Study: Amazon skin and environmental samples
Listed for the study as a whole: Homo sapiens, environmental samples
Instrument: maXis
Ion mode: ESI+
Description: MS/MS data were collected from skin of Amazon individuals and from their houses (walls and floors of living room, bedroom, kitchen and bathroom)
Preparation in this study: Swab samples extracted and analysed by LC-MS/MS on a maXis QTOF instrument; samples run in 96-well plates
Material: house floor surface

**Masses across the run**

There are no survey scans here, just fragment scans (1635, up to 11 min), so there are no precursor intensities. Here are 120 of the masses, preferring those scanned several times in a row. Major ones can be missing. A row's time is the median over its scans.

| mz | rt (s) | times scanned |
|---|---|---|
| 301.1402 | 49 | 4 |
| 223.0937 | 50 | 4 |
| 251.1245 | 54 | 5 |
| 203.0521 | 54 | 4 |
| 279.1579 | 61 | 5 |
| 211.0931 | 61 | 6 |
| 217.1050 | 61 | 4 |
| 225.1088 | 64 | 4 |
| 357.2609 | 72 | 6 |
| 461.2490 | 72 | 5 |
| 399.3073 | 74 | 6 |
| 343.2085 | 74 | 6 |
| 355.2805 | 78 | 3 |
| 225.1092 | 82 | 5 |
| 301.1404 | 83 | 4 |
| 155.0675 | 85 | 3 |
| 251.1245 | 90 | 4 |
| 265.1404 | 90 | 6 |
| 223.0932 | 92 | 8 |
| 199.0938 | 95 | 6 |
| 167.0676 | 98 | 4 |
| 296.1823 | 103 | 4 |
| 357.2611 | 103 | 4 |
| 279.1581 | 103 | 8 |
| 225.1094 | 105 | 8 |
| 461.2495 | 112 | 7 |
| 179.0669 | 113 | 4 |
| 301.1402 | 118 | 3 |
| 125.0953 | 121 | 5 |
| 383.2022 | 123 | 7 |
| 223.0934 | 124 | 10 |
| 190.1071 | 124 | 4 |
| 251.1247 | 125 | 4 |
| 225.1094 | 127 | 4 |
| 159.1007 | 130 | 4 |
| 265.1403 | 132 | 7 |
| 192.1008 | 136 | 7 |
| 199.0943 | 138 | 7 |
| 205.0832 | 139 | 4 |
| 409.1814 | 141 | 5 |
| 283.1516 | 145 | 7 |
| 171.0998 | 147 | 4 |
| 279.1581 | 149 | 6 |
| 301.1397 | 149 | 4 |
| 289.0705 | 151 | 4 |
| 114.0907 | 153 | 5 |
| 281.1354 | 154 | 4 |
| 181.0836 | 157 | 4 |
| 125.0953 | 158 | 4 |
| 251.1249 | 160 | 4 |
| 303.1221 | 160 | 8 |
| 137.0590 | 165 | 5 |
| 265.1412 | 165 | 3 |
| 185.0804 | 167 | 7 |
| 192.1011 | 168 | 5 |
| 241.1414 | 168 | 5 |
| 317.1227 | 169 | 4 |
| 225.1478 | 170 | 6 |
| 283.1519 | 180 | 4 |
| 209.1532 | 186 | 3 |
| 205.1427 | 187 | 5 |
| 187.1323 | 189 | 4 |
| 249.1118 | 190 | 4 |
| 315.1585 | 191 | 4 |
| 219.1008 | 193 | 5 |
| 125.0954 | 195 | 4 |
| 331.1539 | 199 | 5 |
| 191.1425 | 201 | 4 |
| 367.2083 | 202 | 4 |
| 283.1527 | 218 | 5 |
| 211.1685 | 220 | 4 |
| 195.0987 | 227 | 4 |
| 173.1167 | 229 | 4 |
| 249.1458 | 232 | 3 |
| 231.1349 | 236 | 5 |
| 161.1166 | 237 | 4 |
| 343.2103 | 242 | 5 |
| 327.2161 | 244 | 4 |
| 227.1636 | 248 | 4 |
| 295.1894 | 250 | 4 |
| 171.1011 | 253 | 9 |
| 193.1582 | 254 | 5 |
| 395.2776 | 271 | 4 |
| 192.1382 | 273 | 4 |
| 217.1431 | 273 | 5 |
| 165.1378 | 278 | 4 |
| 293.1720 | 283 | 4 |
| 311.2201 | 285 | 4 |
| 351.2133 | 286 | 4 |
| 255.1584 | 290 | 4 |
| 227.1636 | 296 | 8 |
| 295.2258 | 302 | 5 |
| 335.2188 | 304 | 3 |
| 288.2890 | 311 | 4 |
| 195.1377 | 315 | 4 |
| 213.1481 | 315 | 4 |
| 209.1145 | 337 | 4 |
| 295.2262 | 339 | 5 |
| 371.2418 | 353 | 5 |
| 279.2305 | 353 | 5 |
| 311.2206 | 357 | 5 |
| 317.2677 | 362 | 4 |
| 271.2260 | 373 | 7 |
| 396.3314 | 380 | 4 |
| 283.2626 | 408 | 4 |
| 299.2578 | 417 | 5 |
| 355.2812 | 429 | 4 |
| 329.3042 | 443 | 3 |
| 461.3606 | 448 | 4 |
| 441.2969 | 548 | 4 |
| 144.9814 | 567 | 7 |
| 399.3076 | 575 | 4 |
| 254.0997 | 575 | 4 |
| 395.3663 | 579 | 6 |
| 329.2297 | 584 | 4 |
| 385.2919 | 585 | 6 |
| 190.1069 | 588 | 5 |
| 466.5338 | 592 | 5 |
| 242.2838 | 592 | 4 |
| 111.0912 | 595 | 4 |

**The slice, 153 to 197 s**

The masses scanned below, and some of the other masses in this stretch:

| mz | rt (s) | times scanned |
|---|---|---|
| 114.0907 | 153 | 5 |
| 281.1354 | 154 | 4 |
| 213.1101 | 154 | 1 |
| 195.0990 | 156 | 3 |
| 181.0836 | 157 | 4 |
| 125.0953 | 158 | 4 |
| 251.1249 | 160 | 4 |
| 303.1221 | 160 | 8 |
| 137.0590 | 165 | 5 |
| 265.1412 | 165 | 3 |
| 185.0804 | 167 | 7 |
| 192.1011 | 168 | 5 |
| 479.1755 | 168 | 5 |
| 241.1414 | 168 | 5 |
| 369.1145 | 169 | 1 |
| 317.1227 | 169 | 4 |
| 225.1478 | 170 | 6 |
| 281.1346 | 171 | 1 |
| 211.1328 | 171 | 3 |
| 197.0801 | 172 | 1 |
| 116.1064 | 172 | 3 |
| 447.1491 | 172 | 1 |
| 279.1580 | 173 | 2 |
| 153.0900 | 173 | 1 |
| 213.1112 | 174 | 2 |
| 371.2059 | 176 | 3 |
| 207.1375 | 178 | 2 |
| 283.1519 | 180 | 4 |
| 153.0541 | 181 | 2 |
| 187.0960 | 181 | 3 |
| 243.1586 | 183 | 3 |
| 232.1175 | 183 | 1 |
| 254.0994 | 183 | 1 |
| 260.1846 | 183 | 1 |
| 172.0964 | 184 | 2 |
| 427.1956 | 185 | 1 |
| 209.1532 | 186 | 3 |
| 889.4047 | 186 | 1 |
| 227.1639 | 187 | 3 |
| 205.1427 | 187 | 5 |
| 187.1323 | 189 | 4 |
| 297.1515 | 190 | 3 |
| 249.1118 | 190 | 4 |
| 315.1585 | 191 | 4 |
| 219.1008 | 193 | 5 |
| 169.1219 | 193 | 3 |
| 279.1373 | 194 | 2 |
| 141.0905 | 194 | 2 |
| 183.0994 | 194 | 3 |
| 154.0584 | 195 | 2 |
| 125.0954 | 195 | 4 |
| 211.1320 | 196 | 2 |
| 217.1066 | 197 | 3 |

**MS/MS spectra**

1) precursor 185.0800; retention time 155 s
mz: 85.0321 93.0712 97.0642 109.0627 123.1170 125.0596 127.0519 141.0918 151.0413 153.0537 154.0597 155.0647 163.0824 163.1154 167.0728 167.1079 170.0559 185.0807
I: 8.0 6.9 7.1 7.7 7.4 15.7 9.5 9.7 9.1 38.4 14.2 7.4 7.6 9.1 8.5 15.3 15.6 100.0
Best ion formula, uncertain: C9H13O4+.

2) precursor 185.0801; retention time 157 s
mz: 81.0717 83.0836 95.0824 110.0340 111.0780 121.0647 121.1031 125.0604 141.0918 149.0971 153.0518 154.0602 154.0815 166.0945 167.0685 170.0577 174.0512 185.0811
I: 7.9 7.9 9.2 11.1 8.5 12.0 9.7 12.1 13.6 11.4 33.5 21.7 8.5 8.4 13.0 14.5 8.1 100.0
The ion is C9H13O4+. A better scan would help confirm this.

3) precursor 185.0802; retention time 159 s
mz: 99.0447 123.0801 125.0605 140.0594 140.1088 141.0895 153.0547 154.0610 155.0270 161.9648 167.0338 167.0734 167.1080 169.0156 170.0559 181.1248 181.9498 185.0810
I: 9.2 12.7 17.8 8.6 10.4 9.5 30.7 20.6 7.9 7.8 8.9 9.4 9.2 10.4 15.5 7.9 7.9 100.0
Best ion formula, uncertain: C9H13O4+.

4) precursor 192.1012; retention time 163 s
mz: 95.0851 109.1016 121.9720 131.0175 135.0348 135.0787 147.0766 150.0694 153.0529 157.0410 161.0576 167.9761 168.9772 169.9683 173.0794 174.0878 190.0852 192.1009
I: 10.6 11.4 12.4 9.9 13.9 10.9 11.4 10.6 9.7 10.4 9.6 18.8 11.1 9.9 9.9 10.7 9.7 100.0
Best ion formula, uncertain: C11H14NO2+. A better scan would help confirm this.

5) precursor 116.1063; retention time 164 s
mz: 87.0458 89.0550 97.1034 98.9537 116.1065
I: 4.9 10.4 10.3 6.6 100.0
Best ion formula, uncertain: C6H14NO+. A better scan would help confirm this.

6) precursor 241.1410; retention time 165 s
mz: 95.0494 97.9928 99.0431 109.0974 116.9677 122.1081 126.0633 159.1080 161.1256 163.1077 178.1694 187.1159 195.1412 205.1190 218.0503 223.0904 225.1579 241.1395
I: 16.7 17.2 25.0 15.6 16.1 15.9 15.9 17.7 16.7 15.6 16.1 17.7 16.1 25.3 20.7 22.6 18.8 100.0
A weak lead: MG 8:0, C11H22O4, [M+Na]+.

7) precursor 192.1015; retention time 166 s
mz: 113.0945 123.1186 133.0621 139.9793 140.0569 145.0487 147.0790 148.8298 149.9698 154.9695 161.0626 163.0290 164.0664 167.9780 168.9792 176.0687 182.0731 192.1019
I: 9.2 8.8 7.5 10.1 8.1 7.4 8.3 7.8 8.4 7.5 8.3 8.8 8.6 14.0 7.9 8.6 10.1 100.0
The ion is C11H14NO2+. A better scan would help confirm this.

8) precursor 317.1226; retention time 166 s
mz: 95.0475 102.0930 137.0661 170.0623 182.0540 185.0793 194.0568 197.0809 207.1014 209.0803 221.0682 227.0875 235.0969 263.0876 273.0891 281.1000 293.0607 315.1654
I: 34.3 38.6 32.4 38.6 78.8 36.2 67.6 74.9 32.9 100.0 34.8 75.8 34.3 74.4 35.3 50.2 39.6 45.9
Best ion formula, uncertain: C14H21O8+. Some main peaks are unassigned, so the spectrum may be mixed.

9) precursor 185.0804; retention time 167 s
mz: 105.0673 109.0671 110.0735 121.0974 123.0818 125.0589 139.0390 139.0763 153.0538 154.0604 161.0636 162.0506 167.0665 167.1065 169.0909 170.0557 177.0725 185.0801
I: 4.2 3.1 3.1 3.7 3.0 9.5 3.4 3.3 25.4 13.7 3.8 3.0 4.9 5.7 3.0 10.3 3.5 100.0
The ion is C9H13O4+.

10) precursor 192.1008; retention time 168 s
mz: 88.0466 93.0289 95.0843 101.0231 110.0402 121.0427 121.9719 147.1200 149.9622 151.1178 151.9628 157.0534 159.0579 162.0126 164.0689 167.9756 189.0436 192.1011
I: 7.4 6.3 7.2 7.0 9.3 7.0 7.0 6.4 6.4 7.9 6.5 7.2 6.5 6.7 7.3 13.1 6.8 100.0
Best ion formula, uncertain: C11H14NO2+. A better scan would help confirm this.

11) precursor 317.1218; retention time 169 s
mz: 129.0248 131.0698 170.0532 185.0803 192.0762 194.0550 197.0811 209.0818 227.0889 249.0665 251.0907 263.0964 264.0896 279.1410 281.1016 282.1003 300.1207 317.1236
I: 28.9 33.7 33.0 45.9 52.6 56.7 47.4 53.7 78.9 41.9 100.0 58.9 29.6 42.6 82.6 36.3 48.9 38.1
The ion is C14H21O8+. A better scan would help confirm this. Some main peaks are unassigned, so the spectrum may be mixed.

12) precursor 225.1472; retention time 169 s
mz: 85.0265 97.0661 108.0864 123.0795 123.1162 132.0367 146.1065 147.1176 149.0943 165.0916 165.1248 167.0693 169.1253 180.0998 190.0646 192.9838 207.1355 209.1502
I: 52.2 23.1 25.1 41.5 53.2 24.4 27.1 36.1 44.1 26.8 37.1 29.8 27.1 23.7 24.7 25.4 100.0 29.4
The ion is C13H21O3+. A better scan would help confirm this. Some main peaks are unassigned, so the spectrum may be mixed.

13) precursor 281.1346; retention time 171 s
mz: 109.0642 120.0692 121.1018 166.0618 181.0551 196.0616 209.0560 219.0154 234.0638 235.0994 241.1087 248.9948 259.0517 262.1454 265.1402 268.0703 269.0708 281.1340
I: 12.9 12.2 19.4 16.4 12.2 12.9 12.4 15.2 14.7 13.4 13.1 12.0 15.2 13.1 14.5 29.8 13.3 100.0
Best ion formula, uncertain: C13H22NaO5+. Another ion of the same compound would help confirm this. Some main peaks are unassigned, so the spectrum may be mixed.

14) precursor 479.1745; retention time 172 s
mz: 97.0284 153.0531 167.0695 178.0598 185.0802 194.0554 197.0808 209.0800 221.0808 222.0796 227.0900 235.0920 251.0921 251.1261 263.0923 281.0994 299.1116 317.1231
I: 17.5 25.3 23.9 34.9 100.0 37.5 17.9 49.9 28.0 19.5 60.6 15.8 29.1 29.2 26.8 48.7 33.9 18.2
Likely Kelampayoside A, COc1cc(OC2OC(COC3OCC(O)(CO)C3O)C(O)C(O)C2O)cc(OC)c1OC or a close isomer (C20H30O13, [M+H]+). Confidence 0.85. Likely class: Organooxygen compounds.
Annotated peaks: 97.0284 C5H5O2+; 167.0695 C9H11O3+; 185.0802 C9H13O4+; 197.0808 C10H13O4+; 209.0800 C11H13O4+; 221.0808 C12H13O4+; 227.0900 C11H15O5+; 251.0921 C13H15O5+; 263.0923 C14H15O5+; 299.1116 C14H19O7+; 317.1231 C14H21O8+
Structure candidates for C20H30O13 [M+H]+, most likely first: Kelampayoside A, COc1cc(OC2OC(COC3OCC(O)(CO)C3O)C(O)C(O)C2O)cc(OC)c1OC 0.23; COc1cc(OC2OC(COC3OCC(O)C(O)C3O)C(O)C(O)C2O)cc(OC)c1OC 0.03; none of these 0.74

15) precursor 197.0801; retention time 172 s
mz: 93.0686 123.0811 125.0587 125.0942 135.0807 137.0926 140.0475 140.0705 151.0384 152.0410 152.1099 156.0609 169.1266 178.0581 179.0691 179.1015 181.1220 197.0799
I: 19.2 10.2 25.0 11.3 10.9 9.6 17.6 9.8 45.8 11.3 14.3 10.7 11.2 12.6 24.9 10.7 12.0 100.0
Best ion formula, uncertain: C10H13O4+.

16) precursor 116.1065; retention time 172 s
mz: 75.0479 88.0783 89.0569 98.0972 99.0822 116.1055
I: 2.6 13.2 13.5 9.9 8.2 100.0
Best ion formula, uncertain: C6H14NO+.

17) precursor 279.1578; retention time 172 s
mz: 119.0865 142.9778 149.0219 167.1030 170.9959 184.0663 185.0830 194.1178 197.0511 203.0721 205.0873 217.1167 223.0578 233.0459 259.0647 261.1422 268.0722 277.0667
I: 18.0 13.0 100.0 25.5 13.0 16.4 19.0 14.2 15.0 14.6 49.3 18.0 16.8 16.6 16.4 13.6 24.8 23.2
The ion is C16H23O4+. A better scan would help confirm this. Some main peaks are unassigned, so the spectrum may be mixed.

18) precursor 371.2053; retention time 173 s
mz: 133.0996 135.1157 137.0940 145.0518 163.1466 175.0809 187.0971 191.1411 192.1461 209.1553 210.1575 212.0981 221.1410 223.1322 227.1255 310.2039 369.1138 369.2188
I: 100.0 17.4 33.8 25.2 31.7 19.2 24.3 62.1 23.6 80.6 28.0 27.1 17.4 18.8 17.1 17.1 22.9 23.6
The ion is C19H31O7+. A better scan would help confirm this. Some main peaks are unassigned, so the spectrum may be mixed.

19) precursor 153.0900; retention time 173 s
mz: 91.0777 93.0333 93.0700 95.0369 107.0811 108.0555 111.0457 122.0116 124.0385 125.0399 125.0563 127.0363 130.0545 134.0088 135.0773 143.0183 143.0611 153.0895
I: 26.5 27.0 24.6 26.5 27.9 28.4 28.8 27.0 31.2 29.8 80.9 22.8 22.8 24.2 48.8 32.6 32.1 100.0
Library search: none. No formula scored well. By mass alone: 93.0700 C7H9+.

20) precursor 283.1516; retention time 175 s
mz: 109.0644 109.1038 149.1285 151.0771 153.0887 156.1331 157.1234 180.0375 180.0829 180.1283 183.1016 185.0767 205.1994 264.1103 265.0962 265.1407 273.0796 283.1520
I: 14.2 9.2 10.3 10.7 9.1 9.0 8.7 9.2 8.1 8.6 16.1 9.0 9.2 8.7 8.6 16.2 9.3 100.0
Best ion formula, uncertain: C13H24NaO5+. A better scan would help confirm this.

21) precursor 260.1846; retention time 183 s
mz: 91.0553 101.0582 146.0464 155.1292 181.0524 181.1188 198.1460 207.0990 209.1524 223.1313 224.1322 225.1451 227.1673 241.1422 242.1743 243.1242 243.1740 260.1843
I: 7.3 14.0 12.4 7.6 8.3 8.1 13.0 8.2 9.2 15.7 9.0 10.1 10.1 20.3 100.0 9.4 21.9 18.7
Best ion formula, uncertain: C13H26NO4+. A better scan would help confirm this.

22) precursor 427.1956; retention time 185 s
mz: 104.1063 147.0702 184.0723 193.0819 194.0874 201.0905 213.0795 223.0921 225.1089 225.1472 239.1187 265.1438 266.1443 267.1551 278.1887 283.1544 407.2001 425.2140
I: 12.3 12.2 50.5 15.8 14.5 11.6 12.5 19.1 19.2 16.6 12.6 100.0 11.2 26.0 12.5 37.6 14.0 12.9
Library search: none. No formula scored well. Losses from the precursor: C6H10O5 to 265.1438. By mass alone: 104.1063 C5H14NO+.

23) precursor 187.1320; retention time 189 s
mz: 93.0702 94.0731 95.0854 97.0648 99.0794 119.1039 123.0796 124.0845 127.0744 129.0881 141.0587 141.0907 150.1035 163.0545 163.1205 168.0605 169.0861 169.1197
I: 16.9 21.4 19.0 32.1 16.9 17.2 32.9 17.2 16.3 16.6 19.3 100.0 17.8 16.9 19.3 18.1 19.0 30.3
Best ion formula, uncertain: C10H19O3+. A better scan would help confirm this.

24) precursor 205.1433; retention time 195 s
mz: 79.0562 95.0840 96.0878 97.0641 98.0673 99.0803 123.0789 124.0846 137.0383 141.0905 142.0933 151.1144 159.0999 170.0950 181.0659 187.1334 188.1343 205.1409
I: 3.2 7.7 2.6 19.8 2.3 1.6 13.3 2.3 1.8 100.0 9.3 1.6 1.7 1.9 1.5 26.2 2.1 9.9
Likely formula C10H20O4 ([M+H]+, ion C10H21O4+). A better scan would help confirm this. Confidence 0.88.
Annotated peaks: 97.0641 C6H9O+; 141.0905 C8H13O2+; 187.1334 C10H19O3+ (H2O lost)

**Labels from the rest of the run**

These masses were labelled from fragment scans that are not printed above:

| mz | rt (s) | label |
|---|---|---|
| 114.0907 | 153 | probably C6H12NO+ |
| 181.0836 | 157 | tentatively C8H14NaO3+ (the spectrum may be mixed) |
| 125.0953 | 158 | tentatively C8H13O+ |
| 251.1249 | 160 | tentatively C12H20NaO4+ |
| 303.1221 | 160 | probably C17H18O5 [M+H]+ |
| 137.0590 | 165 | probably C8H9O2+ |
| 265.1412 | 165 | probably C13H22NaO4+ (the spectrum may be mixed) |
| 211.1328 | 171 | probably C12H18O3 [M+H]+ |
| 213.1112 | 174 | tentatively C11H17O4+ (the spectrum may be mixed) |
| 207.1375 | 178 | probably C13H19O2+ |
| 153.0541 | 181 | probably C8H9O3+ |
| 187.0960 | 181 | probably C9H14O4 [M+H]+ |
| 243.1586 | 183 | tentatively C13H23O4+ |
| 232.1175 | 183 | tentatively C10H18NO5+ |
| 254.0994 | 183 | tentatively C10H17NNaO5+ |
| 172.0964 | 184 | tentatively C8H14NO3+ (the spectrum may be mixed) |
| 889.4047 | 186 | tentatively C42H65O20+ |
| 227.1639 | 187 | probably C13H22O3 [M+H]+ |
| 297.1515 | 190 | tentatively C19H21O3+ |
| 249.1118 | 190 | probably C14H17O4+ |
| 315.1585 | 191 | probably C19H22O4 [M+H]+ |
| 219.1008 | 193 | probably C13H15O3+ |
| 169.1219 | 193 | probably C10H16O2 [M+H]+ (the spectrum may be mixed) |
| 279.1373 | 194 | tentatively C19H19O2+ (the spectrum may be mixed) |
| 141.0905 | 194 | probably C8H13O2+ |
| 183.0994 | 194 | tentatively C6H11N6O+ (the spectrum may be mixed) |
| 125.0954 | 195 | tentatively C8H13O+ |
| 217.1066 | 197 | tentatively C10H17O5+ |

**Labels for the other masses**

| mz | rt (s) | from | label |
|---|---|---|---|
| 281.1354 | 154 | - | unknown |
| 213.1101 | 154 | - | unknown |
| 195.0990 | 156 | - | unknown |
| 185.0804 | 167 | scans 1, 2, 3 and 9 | tentatively C9H13O4+ |
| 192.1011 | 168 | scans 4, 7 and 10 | tentatively C11H14NO2+ |
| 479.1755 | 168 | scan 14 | likely Kelampayoside A or an isomer, C20H30O13 [M+H]+ |
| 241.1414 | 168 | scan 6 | tentatively MG 8:0, C11H22O4 [M+Na]+ |
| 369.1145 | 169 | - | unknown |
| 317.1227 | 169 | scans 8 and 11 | tentatively C14H21O8+ (the spectrum may be mixed) |
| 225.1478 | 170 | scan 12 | probably C13H21O3+ (the spectrum may be mixed) |
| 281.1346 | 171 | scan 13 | tentatively C13H22NaO5+ (the spectrum may be mixed) |
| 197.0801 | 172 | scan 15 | tentatively C10H13O4+ |
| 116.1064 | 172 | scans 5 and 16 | tentatively C6H14NO+ |
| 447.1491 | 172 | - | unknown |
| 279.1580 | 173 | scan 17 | probably C16H23O4+ (the spectrum may be mixed) |
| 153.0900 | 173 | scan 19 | unknown |
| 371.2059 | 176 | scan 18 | probably C19H31O7+ (the spectrum may be mixed) |
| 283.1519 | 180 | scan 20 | tentatively C13H24NaO5+ |
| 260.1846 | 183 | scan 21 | tentatively C13H26NO4+ |
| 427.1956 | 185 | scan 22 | unknown |
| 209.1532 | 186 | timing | probably [M+H-H2O]+ of the molecule that gives 227.1639 (C13H22O3) |
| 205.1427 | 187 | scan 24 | probably C10H20O4 [M+H]+ |
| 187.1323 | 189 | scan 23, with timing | probably [M+H-H2O]+ of the molecule that gives 205.1427 (C10H20O4) |
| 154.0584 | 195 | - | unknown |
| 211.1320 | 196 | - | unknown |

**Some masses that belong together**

- At 187 s, 2 masses probably come from one molecule, C13H22O3: 227.1639 [M+H]+ and 209.1532 [M+H-H2O]+.
- At 187 s, 2 masses probably come from one molecule, C10H20O4: 205.1427 [M+H]+ and 187.1323 [M+H-H2O]+.